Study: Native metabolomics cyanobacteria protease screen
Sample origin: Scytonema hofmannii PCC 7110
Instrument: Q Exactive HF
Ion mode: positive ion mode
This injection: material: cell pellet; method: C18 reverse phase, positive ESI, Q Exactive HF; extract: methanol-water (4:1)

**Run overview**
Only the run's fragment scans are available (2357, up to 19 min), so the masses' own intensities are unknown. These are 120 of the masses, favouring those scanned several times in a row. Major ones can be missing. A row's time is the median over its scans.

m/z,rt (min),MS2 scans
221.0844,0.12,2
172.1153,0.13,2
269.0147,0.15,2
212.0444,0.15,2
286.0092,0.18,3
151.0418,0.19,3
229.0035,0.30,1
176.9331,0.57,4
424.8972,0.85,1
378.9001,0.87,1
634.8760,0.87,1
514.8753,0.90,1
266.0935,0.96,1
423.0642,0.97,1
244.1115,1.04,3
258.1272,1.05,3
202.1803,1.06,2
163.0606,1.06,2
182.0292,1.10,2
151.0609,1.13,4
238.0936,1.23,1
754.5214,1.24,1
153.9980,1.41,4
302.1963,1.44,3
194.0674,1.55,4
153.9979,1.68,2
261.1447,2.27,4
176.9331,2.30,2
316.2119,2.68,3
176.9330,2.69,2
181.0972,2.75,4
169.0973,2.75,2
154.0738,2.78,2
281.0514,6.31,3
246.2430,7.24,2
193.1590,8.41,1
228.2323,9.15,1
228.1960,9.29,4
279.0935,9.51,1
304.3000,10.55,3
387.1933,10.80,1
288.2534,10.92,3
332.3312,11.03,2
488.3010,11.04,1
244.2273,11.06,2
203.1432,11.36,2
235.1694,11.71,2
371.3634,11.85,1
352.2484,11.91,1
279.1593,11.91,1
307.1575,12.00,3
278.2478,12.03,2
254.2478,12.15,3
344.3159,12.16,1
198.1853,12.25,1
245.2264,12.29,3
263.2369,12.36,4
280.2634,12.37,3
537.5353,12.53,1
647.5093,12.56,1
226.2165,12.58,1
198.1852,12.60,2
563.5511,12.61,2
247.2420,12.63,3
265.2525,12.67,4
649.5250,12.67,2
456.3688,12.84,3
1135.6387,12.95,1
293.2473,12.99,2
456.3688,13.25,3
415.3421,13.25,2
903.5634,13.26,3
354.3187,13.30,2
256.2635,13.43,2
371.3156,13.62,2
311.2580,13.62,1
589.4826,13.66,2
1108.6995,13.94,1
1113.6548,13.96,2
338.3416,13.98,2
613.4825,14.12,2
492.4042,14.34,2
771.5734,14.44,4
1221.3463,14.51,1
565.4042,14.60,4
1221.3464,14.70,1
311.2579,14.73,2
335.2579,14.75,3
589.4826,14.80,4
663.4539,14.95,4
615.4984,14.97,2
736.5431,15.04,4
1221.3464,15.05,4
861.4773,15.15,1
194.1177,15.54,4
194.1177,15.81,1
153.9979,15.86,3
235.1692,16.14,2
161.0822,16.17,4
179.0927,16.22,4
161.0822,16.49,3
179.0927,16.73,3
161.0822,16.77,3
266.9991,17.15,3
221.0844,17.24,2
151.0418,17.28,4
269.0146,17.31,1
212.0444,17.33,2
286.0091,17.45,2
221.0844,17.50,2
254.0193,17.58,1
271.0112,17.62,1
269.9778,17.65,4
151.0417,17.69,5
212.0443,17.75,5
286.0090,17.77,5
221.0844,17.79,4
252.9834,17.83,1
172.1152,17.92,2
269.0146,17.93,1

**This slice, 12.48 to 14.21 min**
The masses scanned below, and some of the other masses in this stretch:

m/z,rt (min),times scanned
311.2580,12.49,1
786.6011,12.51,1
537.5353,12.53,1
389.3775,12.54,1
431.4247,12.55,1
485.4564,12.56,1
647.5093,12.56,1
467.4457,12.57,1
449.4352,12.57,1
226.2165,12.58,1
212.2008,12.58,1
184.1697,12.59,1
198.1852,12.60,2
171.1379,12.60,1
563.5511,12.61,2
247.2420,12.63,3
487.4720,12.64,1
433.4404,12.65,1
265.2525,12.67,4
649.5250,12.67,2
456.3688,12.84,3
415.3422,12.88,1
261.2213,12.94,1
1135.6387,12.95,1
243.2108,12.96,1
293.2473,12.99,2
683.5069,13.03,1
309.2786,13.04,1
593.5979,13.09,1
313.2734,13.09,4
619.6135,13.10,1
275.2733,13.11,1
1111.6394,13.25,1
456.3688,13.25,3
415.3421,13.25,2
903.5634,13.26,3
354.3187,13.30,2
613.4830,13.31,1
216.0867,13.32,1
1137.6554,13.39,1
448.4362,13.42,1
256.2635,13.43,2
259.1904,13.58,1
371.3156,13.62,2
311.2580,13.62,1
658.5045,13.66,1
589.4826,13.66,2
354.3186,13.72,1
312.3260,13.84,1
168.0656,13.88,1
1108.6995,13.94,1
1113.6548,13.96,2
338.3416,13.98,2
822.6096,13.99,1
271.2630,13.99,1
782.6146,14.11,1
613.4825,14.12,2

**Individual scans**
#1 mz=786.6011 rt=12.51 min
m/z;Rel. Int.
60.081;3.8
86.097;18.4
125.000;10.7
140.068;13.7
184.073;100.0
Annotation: Fragments are those of a phosphatidylcholine. Mass fits PC 36:2, C44H84NO8P, as [M+H]+. Sum composition; the individual chains are not resolved.
Peak assignments: 86.097 C5H12N+ | 125.000 C2H6O4P+ | 184.073 C5H15NO4P+

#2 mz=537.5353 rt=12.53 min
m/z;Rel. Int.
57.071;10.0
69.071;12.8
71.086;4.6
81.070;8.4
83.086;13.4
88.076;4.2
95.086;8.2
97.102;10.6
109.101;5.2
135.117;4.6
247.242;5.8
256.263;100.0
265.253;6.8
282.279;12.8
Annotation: The ion is C34H69N2O2+. Class: Fatty Acyls.
Peak assignments: 57.071 C4H9+ | 69.071 C5H9+ | 71.086 C5H11+ | 81.070 C6H9+ | 83.086 C6H11+ | 88.076 C4H10NO+ | 95.086 C7H11+ | 97.102 C7H13+ | 109.101 C8H13+ | 135.117 C10H15+ | 247.242 C18H31+ | 256.263 C16H34NO+ | 265.253 C18H33O+

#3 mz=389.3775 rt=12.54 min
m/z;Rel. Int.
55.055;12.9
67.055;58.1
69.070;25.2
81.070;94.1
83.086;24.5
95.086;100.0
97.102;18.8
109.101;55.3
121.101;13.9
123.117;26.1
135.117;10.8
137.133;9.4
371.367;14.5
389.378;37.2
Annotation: Ion formula probably C27H49O+.
Peak assignments: 55.055 C4H7+ | 67.055 C5H7+ | 69.070 C5H9+ | 81.070 C6H9+ | 83.086 C6H11+ | 95.086 C7H11+ | 97.102 C7H13+ | 109.101 C8H13+ | 121.101 C9H13+ | 123.117 C9H15+ | 135.117 C10H15+ | 137.133 C10H17+ | 371.367 C27H47+ | 389.378 precursor

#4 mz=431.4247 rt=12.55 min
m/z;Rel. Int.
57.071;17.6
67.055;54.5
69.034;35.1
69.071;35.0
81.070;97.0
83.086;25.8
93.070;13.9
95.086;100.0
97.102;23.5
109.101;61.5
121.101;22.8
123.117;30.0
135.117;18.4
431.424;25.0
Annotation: Ion formula probably C30H55O+.
Peak assignments: 57.071 C4H9+ | 67.055 C5H7+ | 69.034 C4H5O+ | 69.071 C5H9+ | 81.070 C6H9+ | 83.086 C6H11+ | 93.070 C7H9+ | 95.086 C7H11+ | 97.102 C7H13+ | 109.101 C8H13+ | 121.101 C9H13+ | 123.117 C9H15+ | 135.117 C10H15+ | 431.424 precursor

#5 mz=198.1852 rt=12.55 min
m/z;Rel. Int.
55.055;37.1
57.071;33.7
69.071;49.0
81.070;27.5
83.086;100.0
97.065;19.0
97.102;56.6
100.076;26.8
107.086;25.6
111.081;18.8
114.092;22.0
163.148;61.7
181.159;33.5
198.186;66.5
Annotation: The ion is C12H24NO+. Class: Fatty Acyls.
Candidates for C12H25NO2 [M+H-H2O]+, with the chance of each: 3-hydroxydodecanamide, CCCCCCCCCC(O)CC(N)=O, p=0.07 | CCCCCCC(O)CCCCC(N)=O (in silico), p=0.03 | none of these, p=0.90
Peak assignments: 55.055 C4H7+ | 57.071 C4H9+ | 69.071 C5H9+ | 81.070 C6H9+ | 83.086 C6H11+ | 97.065 C6H9O+ | 97.102 C7H13+ | 100.076 C5H10NO+ | 107.086 C8H11+ | 111.081 C7H11O+ | 114.092 C6H12NO+ | 163.148 C12H19+ | 181.159 C12H21O+ | 198.186 precursor

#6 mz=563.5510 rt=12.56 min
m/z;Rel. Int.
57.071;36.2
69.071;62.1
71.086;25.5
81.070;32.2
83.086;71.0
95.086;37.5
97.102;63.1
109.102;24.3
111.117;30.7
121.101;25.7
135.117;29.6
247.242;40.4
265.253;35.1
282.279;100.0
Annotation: The ion is C36H71N2O2+. Class: Fatty Acyls.
Peak assignments: 57.071 C4H9+ | 69.071 C5H9+ | 71.086 C5H11+ | 81.070 C6H9+ | 83.086 C6H11+ | 95.086 C7H11+ | 97.102 C7H13+ | 109.102 C8H13+ | 111.117 C8H15+ | 121.101 C9H13+ | 135.117 C10H15+ | 247.242 C18H31+ | 265.253 C18H33O+ | 282.279 C18H36NO+

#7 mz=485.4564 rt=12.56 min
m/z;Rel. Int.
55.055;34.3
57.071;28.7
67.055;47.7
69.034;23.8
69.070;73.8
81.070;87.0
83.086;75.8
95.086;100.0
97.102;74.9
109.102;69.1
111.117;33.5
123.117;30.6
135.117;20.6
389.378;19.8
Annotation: Likely formula C30H60O4 ([M+H]+, ion C30H61O4+).
Candidates for C30H60O4 [M+H]+, with the chance of each: 2-[1,2,2-tris(2-hydroxyethyl)cyclodocosyl]ethanol, OCCC1(CCO)CCCCCCCCCCCCCCCCCCCCC1(CCO)CCO, p=0.26 | [1,2,2-tris(hydroxymethyl)cyclohexacosyl]methanol, OCC1(CO)CCCCCCCCCCCCCCCCCCCCCCCCC1(CO)CO, p=0.05 | cyclotriacontane-1,1,2,2-tetrol, OC1(O)CCCCCCCCCCCCCCCCCCCCCCCCCCCCC1(O)O, p=0.05 | none of these, p=0.64
Peak assignments: 55.055 C4H7+ | 57.071 C4H9+ | 67.055 C5H7+ | 69.034 C4H5O+ | 69.070 C5H9+ | 81.070 C6H9+ | 83.086 C6H11+ | 95.086 C7H11+ | 97.102 C7H13+ | 109.102 C8H13+ | 111.117 C8H15+ | 123.117 C9H15+ | 135.117 C10H15+ | 389.378 C27H49O+

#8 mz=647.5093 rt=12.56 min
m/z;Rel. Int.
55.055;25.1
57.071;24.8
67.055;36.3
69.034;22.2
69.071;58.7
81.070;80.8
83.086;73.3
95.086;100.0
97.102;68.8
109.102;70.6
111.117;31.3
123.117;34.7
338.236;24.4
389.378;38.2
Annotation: Likely formula C36H70O9 ([M+H]+, ion C36H71O9+).
Candidates for C36H70O9 [M+H]+, with the chance of each: CC(O)CC(O)CCCCCCCCCCCCCCCCCCCCCCCC(=O)CCOC1OC(CO)C(O)C(O)C1O, p=0.11 | none of these, p=0.89
Peak assignments: 55.055 C4H7+ | 57.071 C4H9+ | 67.055 C5H7+ | 69.034 C4H5O+ | 69.071 C5H9+ | 81.070 C6H9+ | 83.086 C6H11+ | 95.086 C7H11+ | 97.102 C7H13+ | 109.102 C8H13+ | 111.117 C8H15+ | 123.117 C9H15+

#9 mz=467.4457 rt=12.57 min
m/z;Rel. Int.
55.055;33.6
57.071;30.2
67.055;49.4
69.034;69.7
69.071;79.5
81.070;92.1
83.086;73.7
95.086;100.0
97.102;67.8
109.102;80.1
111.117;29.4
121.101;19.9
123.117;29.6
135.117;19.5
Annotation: Elutes with scan 7, and together they fit one molecule, C30H60O4, as [M+H]+ there and [M+H-H2O]+ here. That would make the ion C30H59O3+.
Peak assignments: 55.055 C4H7+ | 57.071 C4H9+ | 67.055 C5H7+ | 69.034 C4H5O+ | 69.071 C5H9+ | 81.070 C6H9+ | 83.086 C6H11+ | 95.086 C7H11+ | 97.102 C7H13+ | 109.102 C8H13+ | 111.117 C8H15+ | 121.101 C9H13+ | 123.117 C9H15+ | 135.117 C10H15+

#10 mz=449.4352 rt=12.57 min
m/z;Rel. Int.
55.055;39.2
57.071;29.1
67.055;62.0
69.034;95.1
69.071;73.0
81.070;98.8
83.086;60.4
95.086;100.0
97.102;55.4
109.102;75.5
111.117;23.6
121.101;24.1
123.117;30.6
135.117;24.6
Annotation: Appears at about the same time as scan 7, and the two masses fit one molecule, C30H60O4, as [M+H]+ there and [M+H-2H2O]+ here. That would make the ion C30H57O2+.
Peak assignments: 55.055 C4H7+ | 57.071 C4H9+ | 67.055 C5H7+ | 69.034 C4H5O+ | 69.071 C5H9+ | 81.070 C6H9+ | 83.086 C6H11+ | 95.086 C7H11+ | 97.102 C7H13+ | 109.102 C8H13+ | 111.117 C8H15+ | 121.101 C9H13+ | 123.117 C9H15+ | 135.117 C10H15+

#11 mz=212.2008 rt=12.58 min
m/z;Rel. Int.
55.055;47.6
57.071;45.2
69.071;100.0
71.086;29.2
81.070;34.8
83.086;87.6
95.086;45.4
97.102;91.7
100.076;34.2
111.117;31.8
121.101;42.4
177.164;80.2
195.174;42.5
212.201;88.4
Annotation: The ion is C13H26NO+.
Peak assignments: 55.055 C4H7+ | 57.071 C4H9+ | 69.071 C5H9+ | 71.086 C5H11+ | 81.070 C6H9+ | 83.086 C6H11+ | 95.086 C7H11+ | 97.102 C7H13+ | 100.076 C5H10NO+ | 111.117 C8H15+ | 177.164 C13H21+ | 195.174 C13H23O+ | 212.201 precursor

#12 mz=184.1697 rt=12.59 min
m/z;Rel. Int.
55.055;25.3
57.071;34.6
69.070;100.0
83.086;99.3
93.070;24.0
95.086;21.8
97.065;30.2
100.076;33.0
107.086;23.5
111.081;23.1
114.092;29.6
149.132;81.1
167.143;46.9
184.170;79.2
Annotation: The ion is C11H22NO+.
Candidates for C11H23NO2 [M+H-H2O]+, with the chance of each: 3-hydroxyundecanamide, CCCCCCCCC(O)CC(N)=O, p=0.23 | none of these, p=0.77
Peak assignments: 55.055 C4H7+ | 57.071 C4H9+ | 69.070 C5H9+ | 83.086 C6H11+ | 93.070 C7H9+ | 95.086 C7H11+ | 97.065 C6H9O+ | 100.076 C5H10NO+ | 107.086 C8H11+ | 111.081 C7H11O+ | 114.092 C6H12NO+ | 149.132 C11H17+ | 167.143 C11H19O+ | 184.170 precursor

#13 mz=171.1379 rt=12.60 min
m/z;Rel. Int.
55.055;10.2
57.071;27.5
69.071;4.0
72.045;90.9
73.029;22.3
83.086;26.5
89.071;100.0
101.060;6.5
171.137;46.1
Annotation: Likely formula C10H18O2 ([M+H]+, ion C10H19O2+).

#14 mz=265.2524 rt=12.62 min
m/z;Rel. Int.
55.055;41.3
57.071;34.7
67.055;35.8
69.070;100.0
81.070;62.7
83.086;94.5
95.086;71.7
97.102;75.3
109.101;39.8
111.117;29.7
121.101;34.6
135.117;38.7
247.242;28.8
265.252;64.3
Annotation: The ion is C18H33O+. Class: Fatty Acyls.
Peak assignments: 55.055 C4H7+ | 57.071 C4H9+ | 67.055 C5H7+ | 69.070 C5H9+ | 81.070 C6H9+ | 83.086 C6H11+ | 95.086 C7H11+ | 97.102 C7H13+ | 109.101 C8H13+ | 111.117 C8H15+ | 121.101 C9H13+ | 135.117 C10H15+ | 247.242 C18H31+ | 265.252 precursor

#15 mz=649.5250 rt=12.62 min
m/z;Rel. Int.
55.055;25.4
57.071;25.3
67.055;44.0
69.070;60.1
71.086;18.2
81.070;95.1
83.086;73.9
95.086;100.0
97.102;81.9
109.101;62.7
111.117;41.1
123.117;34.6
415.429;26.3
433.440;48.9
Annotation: Likely formula C36H72O9 ([M+H]+, ion C36H73O9+). Class: Fatty Acyls.
Candidates for C36H72O9 [M+H]+, with the chance of each: 1-(O-glucopyranosyl)-(1,3R,27S,29R)-triacontanetetrol, CC(O)CC(O)CCCCCCCCCCCCCCCCCCCCCCCC(O)CCOC1OC(CO)C(O)C(O)C1O, p=0.48 | none of these, p=0.52
Peak assignments: 55.055 C4H7+ | 57.071 C4H9+ | 67.055 C5H7+ | 69.070 C5H9+ | 71.086 C5H11+ | 81.070 C6H9+ | 83.086 C6H11+ | 95.086 C7H11+ | 97.102 C7H13+ | 109.101 C8H13+ | 111.117 C8H15+ | 123.117 C9H15+

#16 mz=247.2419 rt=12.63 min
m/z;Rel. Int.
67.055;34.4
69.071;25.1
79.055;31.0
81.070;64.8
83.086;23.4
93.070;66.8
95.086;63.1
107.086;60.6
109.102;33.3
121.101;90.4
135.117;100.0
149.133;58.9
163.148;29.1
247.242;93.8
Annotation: The ion is C18H31+.
Peak assignments: 67.055 C5H7+ | 69.071 C5H9+ | 79.055 C6H7+ | 81.070 C6H9+ | 83.086 C6H11+ | 93.070 C7H9+ | 95.086 C7H11+ | 107.086 C8H11+ | 109.102 C8H13+ | 121.101 C9H13+ | 135.117 C10H15+ | 149.133 C11H17+ | 163.148 C12H19+ | 247.242 precursor

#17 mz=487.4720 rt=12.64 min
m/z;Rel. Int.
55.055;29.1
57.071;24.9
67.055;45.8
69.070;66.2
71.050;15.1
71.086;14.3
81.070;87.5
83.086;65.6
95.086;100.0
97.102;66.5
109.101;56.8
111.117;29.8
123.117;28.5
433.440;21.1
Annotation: Tentatively triacontane-1,3,27,29-tetrol, CC(O)CC(O)CCCCCCCCCCCCCCCCCCCCCCCC(O)CCO or a related isomer (C30H62O4, [M+H]+). Class: Fatty Acyls.
Candidates for C30H62O4 [M+H]+, with the chance of each: triacontane-1,3,27,29-tetrol, CC(O)CC(O)CCCCCCCCCCCCCCCCCCCCCCCC(O)CCO, p=0.26 | none of these, p=0.74
Peak assignments: 55.055 C4H7+ | 57.071 C4H9+ | 67.055 C5H7+ | 69.070 C5H9+ | 71.050 C4H7O+ | 71.086 C5H11+ | 81.070 C6H9+ | 83.086 C6H11+ | 95.086 C7H11+ | 97.102 C7H13+ | 109.101 C8H13+ | 111.117 C8H15+ | 123.117 C9H15+ | 433.440 C30H57O+

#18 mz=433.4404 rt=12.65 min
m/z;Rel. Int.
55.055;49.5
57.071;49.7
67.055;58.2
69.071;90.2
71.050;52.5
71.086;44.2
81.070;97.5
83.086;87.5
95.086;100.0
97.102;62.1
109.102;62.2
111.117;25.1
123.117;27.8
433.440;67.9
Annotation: Ion formula probably C30H57O+.
Peak assignments: 55.055 C4H7+ | 57.071 C4H9+ | 67.055 C5H7+ | 69.071 C5H9+ | 71.050 C4H7O+ | 71.086 C5H11+ | 81.070 C6H9+ | 83.086 C6H11+ | 95.086 C7H11+ | 97.102 C7H13+ | 109.102 C8H13+ | 111.117 C8H15+ | 123.117 C9H15+ | 433.440 precursor

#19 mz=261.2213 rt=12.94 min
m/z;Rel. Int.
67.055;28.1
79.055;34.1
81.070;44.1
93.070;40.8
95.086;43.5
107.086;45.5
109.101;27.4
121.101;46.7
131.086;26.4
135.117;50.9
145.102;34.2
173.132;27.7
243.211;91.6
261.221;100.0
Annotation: Tentatively the lipid FA 18:3 (C18H30O2, [M+H-H2O]+).
Peak assignments: 67.055 C5H7+ | 79.055 C6H7+ | 81.070 C6H9+ | 93.070 C7H9+ | 95.086 C7H11+ | 107.086 C8H11+ | 109.101 C8H13+ | 121.101 C9H13+ | 131.086 C10H11+ | 135.117 C10H15+ | 145.102 C11H13+ | 173.132 C13H17+ | 243.211 C18H27+ | 261.221 precursor

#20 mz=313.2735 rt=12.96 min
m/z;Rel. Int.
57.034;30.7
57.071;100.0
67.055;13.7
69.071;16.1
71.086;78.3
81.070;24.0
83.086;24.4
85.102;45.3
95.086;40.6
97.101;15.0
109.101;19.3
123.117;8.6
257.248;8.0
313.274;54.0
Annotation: The ion is C19H37O3+. Class: Glycerolipids.
Peak assignments: 57.034 C3H5O+ | 57.071 C4H9+ | 67.055 C5H7+ | 69.071 C5H9+ | 71.086 C5H11+ | 81.070 C6H9+ | 83.086 C6H11+ | 85.102 C6H13+ | 95.086 C7H11+ | 97.101 C7H13+ | 109.101 C8H13+ | 123.117 C9H15+ | 257.248 C16H33O2+ | 313.274 precursor

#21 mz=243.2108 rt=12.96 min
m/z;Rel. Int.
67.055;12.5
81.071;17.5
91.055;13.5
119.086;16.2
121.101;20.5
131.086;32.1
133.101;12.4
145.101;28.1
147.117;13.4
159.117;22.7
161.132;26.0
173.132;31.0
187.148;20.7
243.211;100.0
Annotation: Elutes with scan 19, and the two masses fit one molecule, C18H30O2, as [M+H-H2O]+ there and [M+H-2H2O]+ here. That would make the ion C18H27+.
Candidates for C18H28O [M+H-H2O]+, with the chance of each: CCC=CCC=CCC=CC=CC(O)CC=CCC (in silico), p=0.04 | CCC=CCC=CC=CC(O)CC=CCC=CCC (in silico), p=0.03 | CCC=CCC=CCC=CCC=CC=CC(O)CC (in silico), p=0.03 | none of these, p=0.90
Peak assignments: 67.055 C5H7+ | 81.071 C6H9+ | 91.055 C7H7+ | 119.086 C9H11+ | 121.101 C9H13+ | 131.086 C10H11+ | 133.101 C10H13+ | 145.101 C11H13+ | 147.117 C11H15+ | 159.117 C12H15+ | 161.132 C12H17+ | 173.132 C13H17+ | 187.148 C14H19+ | 243.211 precursor

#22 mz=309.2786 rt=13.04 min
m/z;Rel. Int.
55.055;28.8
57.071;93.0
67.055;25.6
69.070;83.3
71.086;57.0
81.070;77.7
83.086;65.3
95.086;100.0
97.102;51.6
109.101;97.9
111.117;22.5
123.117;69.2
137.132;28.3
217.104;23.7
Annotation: Level 3: related to FA 22:1, with -C2H6 (-30.0470 Da). (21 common, 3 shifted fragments) So [M+H]+ of C20H36O2. Treat the relationship as a lead only.
Peak assignments: 55.055 C4H7+ | 57.071 C4H9+ | 67.055 C5H7+ | 69.070 C5H9+ | 71.086 C5H11+ | 81.070 C6H9+ | 83.086 C6H11+ | 95.086 C7H11+ | 97.102 C7H13+ | 109.101 C8H13+ | 111.117 C8H15+ | 123.117 C9H15+ | 137.132 C10H17+

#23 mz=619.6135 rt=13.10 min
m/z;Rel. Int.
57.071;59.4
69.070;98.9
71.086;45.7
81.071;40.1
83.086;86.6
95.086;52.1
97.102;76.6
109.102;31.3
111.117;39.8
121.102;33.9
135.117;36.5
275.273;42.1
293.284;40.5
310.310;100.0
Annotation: The ion is C40H79N2O2+.
Peak assignments: 57.071 C4H9+ | 69.070 C5H9+ | 71.086 C5H11+ | 81.071 C6H9+ | 83.086 C6H11+ | 95.086 C7H11+ | 97.102 C7H13+ | 109.102 C8H13+ | 111.117 C8H15+ | 121.102 C9H13+ | 135.117 C10H15+ | 275.273 C20H35+ | 293.284 C20H37O+ | 310.310 C20H40NO+

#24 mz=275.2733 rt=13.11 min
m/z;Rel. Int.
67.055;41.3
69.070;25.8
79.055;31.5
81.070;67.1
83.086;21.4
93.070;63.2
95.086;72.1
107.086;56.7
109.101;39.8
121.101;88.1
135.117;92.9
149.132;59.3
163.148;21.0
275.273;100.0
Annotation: The ion is C20H35+.
Peak assignments: 67.055 C5H7+ | 69.070 C5H9+ | 79.055 C6H7+ | 81.070 C6H9+ | 83.086 C6H11+ | 93.070 C7H9+ | 95.086 C7H11+ | 107.086 C8H11+ | 109.101 C8H13+ | 121.101 C9H13+ | 135.117 C10H15+ | 149.132 C11H17+ | 163.148 C12H19+ | 275.273 precursor

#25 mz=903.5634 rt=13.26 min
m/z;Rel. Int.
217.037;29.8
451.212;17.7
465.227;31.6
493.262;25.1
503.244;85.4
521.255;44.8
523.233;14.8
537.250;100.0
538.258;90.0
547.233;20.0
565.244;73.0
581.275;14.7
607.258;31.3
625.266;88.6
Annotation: Tentatively C=Cc1c(C)c2cc3nc(c4c5nc(cc6[nH]c(cc1[nH]2)c(C)c6CC)C(C)=C5C(=O)OC4(O)C(=O)OC)C(CCC(=O)OCC=C(C)CCCC(C)CCCC(C)CCCC(C)C)C3C or a related isomer (C55H74N4O7, [M+H]+). Class: Tetrapyrroles and derivatives.
Peak assignments: 217.037 C11H7NO4+• | 523.233 C28H33N3O7+• | 537.250 C32H33N4O4+ | 538.258 C29H36N3O7+ | 547.233 C30H33N3O7+• | 565.244 C33H33N4O5+ | 625.266 C35H37N4O7+

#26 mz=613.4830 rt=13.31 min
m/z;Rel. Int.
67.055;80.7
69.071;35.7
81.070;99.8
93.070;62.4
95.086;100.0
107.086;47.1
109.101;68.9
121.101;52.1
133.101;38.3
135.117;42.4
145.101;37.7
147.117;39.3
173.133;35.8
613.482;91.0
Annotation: Likely formula C39H64O5 ([M+H]+, ion C39H65O5+). Class: Glycerolipids.
Peak assignments: 67.055 C5H7+ | 69.071 C5H9+ | 81.070 C6H9+ | 93.070 C7H9+ | 95.086 C7H11+ | 107.086 C8H11+ | 109.101 C8H13+ | 121.101 C9H13+ | 133.101 C10H13+ | 135.117 C10H15+ | 145.101 C11H13+ | 147.117 C11H15+ | 173.133 C13H17+ | 613.482 precursor

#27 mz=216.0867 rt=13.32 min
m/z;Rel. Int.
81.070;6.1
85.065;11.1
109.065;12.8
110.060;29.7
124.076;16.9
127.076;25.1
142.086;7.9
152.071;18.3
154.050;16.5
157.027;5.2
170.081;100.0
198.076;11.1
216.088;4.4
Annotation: Likely formula C9H13NO5 ([M+H]+, ion C9H14NO5+).
Peak assignments: 81.070 C6H9+ | 85.065 C5H9O+ | 109.065 C7H9O+ | 110.060 C6H8NO+ | 124.076 C7H10NO+ | 127.076 C7H11O2+ | 142.086 C7H12NO2+ | 152.071 C8H10NO2+ | 154.050 C7H8NO3+ | 170.081 C8H12NO3+ | 198.076 C9H12NO4+ | 216.088 precursor

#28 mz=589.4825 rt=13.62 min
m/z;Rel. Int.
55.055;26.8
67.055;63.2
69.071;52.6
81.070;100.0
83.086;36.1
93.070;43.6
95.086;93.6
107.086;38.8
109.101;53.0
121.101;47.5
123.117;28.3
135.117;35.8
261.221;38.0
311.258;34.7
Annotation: Ion formula probably C37H65O5+.
Peak assignments: 55.055 C4H7+ | 67.055 C5H7+ | 69.071 C5H9+ | 81.070 C6H9+ | 83.086 C6H11+ | 93.070 C7H9+ | 95.086 C7H11+ | 107.086 C8H11+ | 109.101 C8H13+ | 121.101 C9H13+ | 123.117 C9H15+ | 135.117 C10H15+ | 261.221 C18H29O+ | 311.258 C19H35O3+

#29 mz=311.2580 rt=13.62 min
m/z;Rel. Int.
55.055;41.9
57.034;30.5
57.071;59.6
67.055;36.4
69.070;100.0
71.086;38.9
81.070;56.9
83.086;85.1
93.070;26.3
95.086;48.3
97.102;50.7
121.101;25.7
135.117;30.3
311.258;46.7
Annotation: The ion is C19H35O3+. Class: Glycerolipids.
Peak assignments: 55.055 C4H7+ | 57.034 C3H5O+ | 57.071 C4H9+ | 67.055 C5H7+ | 69.070 C5H9+ | 71.086 C5H11+ | 81.070 C6H9+ | 83.086 C6H11+ | 93.070 C7H9+ | 95.086 C7H11+ | 97.102 C7H13+ | 121.101 C9H13+ | 135.117 C10H15+ | 311.258 precursor

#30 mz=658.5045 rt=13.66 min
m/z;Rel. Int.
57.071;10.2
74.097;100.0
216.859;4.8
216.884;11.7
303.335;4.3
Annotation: Candidate ion formulas, none certain: C40H68NO6+ 0.53. Under C40H68NO6+: peaks explained: 74.097 C4H12N+, 57.071 C4H9+.

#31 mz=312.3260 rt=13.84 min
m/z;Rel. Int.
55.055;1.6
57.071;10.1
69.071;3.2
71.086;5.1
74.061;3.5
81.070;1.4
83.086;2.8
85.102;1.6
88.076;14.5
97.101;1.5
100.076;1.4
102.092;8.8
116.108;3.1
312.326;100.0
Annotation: Tentatively Icosanamide, CCCCCCCCCCCCCCCCCCCC(N)=O or a related isomer (C20H41NO, [M+H]+). Class: Fatty Acyls.
Candidates for C20H41NO [M+H]+, with the chance of each: Icosanamide, CCCCCCCCCCCCCCCCCCCC(N)=O, p=0.35 | none of these, p=0.65
Peak assignments: 55.055 C4H7+ | 57.071 C4H9+ | 69.071 C5H9+ | 71.086 C5H11+ | 74.061 C3H8NO+ | 81.070 C6H9+ | 83.086 C6H11+ | 85.102 C6H13+ | 88.076 C4H10NO+ | 97.101 C7H13+ | 100.076 C5H10NO+ | 102.092 C5H12NO+ | 116.108 C6H14NO+ | 312.326 precursor

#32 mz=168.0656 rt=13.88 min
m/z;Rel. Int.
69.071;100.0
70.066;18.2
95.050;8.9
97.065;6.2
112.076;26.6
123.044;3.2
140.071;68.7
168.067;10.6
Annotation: The ion is C8H10NO3+.
Peak assignments: 69.071 C5H9+ | 70.066 C4H8N+ | 95.050 C6H7O+ | 97.065 C6H9O+ | 112.076 C6H10NO+ | 140.071 C7H10NO2+ | 168.067 precursor

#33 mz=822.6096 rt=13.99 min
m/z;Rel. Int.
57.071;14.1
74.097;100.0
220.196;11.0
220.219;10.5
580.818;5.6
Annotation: Low-mass fragments fit 74.097 C4H12N+, 57.071 C4H9+.

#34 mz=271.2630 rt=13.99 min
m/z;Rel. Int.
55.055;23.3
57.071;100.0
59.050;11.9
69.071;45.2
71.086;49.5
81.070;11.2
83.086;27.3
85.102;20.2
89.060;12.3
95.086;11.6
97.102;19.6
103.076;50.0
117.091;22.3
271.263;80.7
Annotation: Likely formula C17H34O2 ([M+H]+, ion C17H35O2+). Class: Fatty Acyls.
Candidates for C17H34O2 [M+H]+, with the chance of each: Methyl hexadecanoate, CCCCCCCCCCCCCCCC(=O)OC, p=0.38 | none of these, p=0.62
Peak assignments: 55.055 C4H7+ | 57.071 C4H9+ | 59.050 C3H7O+ | 69.071 C5H9+ | 71.086 C5H11+ | 81.070 C6H9+ | 83.086 C6H11+ | 85.102 C6H13+ | 95.086 C7H11+ | 97.102 C7H13+ | 103.076 C5H11O2+ | 117.091 C6H13O2+ | 271.263 precursor

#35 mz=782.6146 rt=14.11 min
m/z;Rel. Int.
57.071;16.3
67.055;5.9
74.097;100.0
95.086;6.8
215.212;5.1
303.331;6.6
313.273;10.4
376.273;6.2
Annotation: Low-mass fragments fit 95.086 C7H11+, 74.097 C4H12N+, 67.055 C5H7+, 57.071 C4H9+.

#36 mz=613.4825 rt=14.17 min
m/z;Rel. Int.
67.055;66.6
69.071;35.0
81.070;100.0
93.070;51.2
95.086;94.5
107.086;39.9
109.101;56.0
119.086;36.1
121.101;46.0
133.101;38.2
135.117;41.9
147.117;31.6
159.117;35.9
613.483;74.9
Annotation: Likely formula C39H64O5 ([M+H]+, ion C39H65O5+). Class: Glycerolipids.
Peak assignments: 67.055 C5H7+ | 69.071 C5H9+ | 81.070 C6H9+ | 93.070 C7H9+ | 95.086 C7H11+ | 107.086 C8H11+ | 109.101 C8H13+ | 119.086 C9H11+ | 121.101 C9H13+ | 133.101 C10H13+ | 135.117 C10H15+ | 147.117 C11H15+ | 159.117 C12H15+ | 613.483 precursor

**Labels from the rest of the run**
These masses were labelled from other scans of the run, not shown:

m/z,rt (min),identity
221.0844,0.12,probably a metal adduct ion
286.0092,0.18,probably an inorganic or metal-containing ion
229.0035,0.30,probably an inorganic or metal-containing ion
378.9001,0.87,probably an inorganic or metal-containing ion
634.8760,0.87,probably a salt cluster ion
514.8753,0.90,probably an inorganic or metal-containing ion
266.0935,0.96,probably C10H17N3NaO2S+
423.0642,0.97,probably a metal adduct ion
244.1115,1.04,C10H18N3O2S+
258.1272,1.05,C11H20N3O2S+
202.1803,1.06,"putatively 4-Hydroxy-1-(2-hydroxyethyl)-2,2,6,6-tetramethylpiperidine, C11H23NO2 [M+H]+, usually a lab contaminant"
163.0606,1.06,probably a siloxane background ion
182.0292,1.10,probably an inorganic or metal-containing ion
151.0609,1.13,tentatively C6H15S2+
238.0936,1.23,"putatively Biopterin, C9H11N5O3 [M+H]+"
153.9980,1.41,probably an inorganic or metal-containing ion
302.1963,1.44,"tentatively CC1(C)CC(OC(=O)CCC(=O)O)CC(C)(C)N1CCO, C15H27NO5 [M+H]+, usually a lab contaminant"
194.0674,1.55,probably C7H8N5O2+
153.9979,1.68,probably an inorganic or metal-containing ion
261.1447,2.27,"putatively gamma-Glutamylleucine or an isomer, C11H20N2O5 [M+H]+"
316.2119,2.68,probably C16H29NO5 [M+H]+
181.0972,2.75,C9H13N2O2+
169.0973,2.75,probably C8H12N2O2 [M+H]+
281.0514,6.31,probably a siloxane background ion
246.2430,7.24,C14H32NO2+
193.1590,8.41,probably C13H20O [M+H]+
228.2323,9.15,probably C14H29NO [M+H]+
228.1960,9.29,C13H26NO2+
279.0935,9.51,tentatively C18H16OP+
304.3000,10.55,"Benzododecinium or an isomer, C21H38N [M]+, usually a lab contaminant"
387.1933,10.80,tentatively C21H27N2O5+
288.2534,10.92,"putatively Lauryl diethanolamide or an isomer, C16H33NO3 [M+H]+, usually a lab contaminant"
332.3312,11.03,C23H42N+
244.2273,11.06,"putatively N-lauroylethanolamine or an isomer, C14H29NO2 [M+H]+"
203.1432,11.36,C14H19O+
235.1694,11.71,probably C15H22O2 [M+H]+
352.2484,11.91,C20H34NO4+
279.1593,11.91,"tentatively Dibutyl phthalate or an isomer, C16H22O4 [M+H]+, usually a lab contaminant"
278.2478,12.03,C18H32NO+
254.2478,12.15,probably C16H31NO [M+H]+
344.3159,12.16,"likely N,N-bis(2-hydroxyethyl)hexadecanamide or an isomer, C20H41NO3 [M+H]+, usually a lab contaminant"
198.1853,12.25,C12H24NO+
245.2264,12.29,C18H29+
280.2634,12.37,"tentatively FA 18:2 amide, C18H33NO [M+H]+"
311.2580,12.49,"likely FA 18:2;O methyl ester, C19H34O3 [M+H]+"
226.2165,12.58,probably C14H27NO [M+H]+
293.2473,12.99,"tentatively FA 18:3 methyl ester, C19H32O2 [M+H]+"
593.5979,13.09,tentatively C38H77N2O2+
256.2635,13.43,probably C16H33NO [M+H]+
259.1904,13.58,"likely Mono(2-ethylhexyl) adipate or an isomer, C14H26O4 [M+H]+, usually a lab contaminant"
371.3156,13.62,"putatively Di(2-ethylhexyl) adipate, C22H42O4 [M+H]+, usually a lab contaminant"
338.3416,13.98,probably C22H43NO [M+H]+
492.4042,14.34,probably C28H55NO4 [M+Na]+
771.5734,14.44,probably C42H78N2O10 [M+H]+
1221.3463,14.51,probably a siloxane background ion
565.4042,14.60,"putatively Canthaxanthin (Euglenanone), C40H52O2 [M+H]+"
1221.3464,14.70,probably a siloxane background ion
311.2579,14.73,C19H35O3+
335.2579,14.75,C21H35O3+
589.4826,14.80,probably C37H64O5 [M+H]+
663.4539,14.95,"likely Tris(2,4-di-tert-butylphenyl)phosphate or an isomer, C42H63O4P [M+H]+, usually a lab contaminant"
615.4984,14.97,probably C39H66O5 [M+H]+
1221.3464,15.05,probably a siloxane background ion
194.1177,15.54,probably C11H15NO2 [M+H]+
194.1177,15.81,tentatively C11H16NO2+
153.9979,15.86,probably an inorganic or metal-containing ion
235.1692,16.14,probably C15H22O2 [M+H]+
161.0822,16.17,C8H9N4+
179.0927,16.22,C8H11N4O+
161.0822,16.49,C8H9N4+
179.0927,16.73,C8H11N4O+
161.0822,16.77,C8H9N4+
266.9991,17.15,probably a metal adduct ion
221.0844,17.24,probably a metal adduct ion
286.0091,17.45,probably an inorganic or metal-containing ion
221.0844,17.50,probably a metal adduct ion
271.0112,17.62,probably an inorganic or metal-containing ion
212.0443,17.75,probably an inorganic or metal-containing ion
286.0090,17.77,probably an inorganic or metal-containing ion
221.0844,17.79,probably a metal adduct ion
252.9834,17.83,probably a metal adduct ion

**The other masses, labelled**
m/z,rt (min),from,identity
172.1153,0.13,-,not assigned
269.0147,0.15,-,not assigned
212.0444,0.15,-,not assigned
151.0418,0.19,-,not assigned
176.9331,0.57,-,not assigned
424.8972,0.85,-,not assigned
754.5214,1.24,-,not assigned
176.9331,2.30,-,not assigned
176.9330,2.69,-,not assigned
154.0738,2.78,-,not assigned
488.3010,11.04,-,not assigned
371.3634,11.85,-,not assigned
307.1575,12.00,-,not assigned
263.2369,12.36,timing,probably [M+H-NH3]+ of the molecule that gives 280.2634 (tentatively FA 18:2 amide)
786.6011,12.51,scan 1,"PC 36:2, C44H84NO8P [M+H]+"
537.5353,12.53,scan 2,C34H69N2O2+
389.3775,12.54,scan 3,tentatively C27H49O+
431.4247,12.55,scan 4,tentatively C30H55O+
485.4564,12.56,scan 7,probably C30H60O4 [M+H]+
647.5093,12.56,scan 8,probably C36H70O9 [M+H]+
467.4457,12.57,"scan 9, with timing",probably [M+H-H2O]+ of the molecule that gives 485.4564 (C30H60O4)
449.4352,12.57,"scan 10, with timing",probably [M+H-2H2O]+ of the molecule that gives 485.4564 (C30H60O4)
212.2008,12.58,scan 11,C13H26NO+
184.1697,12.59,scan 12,C11H22NO+
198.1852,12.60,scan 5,C12H24NO+
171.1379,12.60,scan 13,probably C10H18O2 [M+H]+
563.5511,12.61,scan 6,C36H71N2O2+
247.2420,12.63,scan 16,C18H31+
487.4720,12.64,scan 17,"tentatively triacontane-1,3,27,29-tetrol or an isomer, C30H62O4 [M+H]+"
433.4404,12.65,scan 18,tentatively C30H57O+
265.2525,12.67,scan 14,C18H33O+
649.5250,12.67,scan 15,probably C36H72O9 [M+H]+
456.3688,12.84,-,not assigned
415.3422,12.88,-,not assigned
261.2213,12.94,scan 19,"tentatively FA 18:3, C18H30O2 [M+H-H2O]+"
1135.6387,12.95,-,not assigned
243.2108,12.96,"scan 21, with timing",probably [M+H-2H2O]+ of the molecule that gives 261.2213 (tentatively FA 18:3)
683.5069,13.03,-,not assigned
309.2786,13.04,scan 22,probably C20H36O2 [M+H]+
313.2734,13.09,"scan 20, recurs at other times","C19H37O3+ (perhaps background, or a peak's tail)"
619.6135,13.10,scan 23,C40H79N2O2+
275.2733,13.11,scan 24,C20H35+
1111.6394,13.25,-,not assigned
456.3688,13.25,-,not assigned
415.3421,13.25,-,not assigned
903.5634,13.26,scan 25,"tentatively C=Cc1c(C)c2cc3nc(c4c5nc(cc6[nH]c(cc1[nH]2)c(C)c6CC)C(C)=C5C(=O)OC4(O)C(=O)OC)C(CCC(=O)OCC=C(C)CCCC(C)CCCC(C)CCCC(C)C)C3C or an isomer, C55H74N4O7 [M+H]+"
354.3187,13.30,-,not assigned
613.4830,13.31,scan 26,probably C39H64O5 [M+H]+
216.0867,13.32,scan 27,probably C9H13NO5 [M+H]+
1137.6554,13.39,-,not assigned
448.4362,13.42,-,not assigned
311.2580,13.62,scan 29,C19H35O3+
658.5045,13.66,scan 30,not assigned
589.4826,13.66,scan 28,tentatively C37H65O5+
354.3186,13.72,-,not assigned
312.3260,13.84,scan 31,"tentatively Icosanamide or an isomer, C20H41NO [M+H]+"
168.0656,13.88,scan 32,C8H10NO3+
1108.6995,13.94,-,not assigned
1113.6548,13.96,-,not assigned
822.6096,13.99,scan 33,not assigned
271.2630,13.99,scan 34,probably C17H34O2 [M+H]+
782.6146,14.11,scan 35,not assigned
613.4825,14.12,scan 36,probably C39H64O5 [M+H]+
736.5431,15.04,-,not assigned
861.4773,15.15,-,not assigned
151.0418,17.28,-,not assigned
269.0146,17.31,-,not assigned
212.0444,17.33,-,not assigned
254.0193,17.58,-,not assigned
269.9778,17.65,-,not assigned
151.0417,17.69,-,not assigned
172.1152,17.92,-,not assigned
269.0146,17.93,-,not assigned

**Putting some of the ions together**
- At 12.37 min, 2 masses probably come from one molecule, tentatively FA 18:2 amide (C18H33NO): 280.2634 [M+H]+ and 263.2369 [M+H-NH3]+.
- At 12.56 min, 3 masses probably come from one molecule, C30H60O4: 485.4564 [M+H]+, 467.4457 [M+H-H2O]+ and 449.4352 [M+H-2H2O]+.
- At 12.94 min, 2 masses probably come from one molecule, tentatively FA 18:3 (C18H30O2): 261.2213 [M+H-H2O]+ and 243.2108 [M+H-2H2O]+.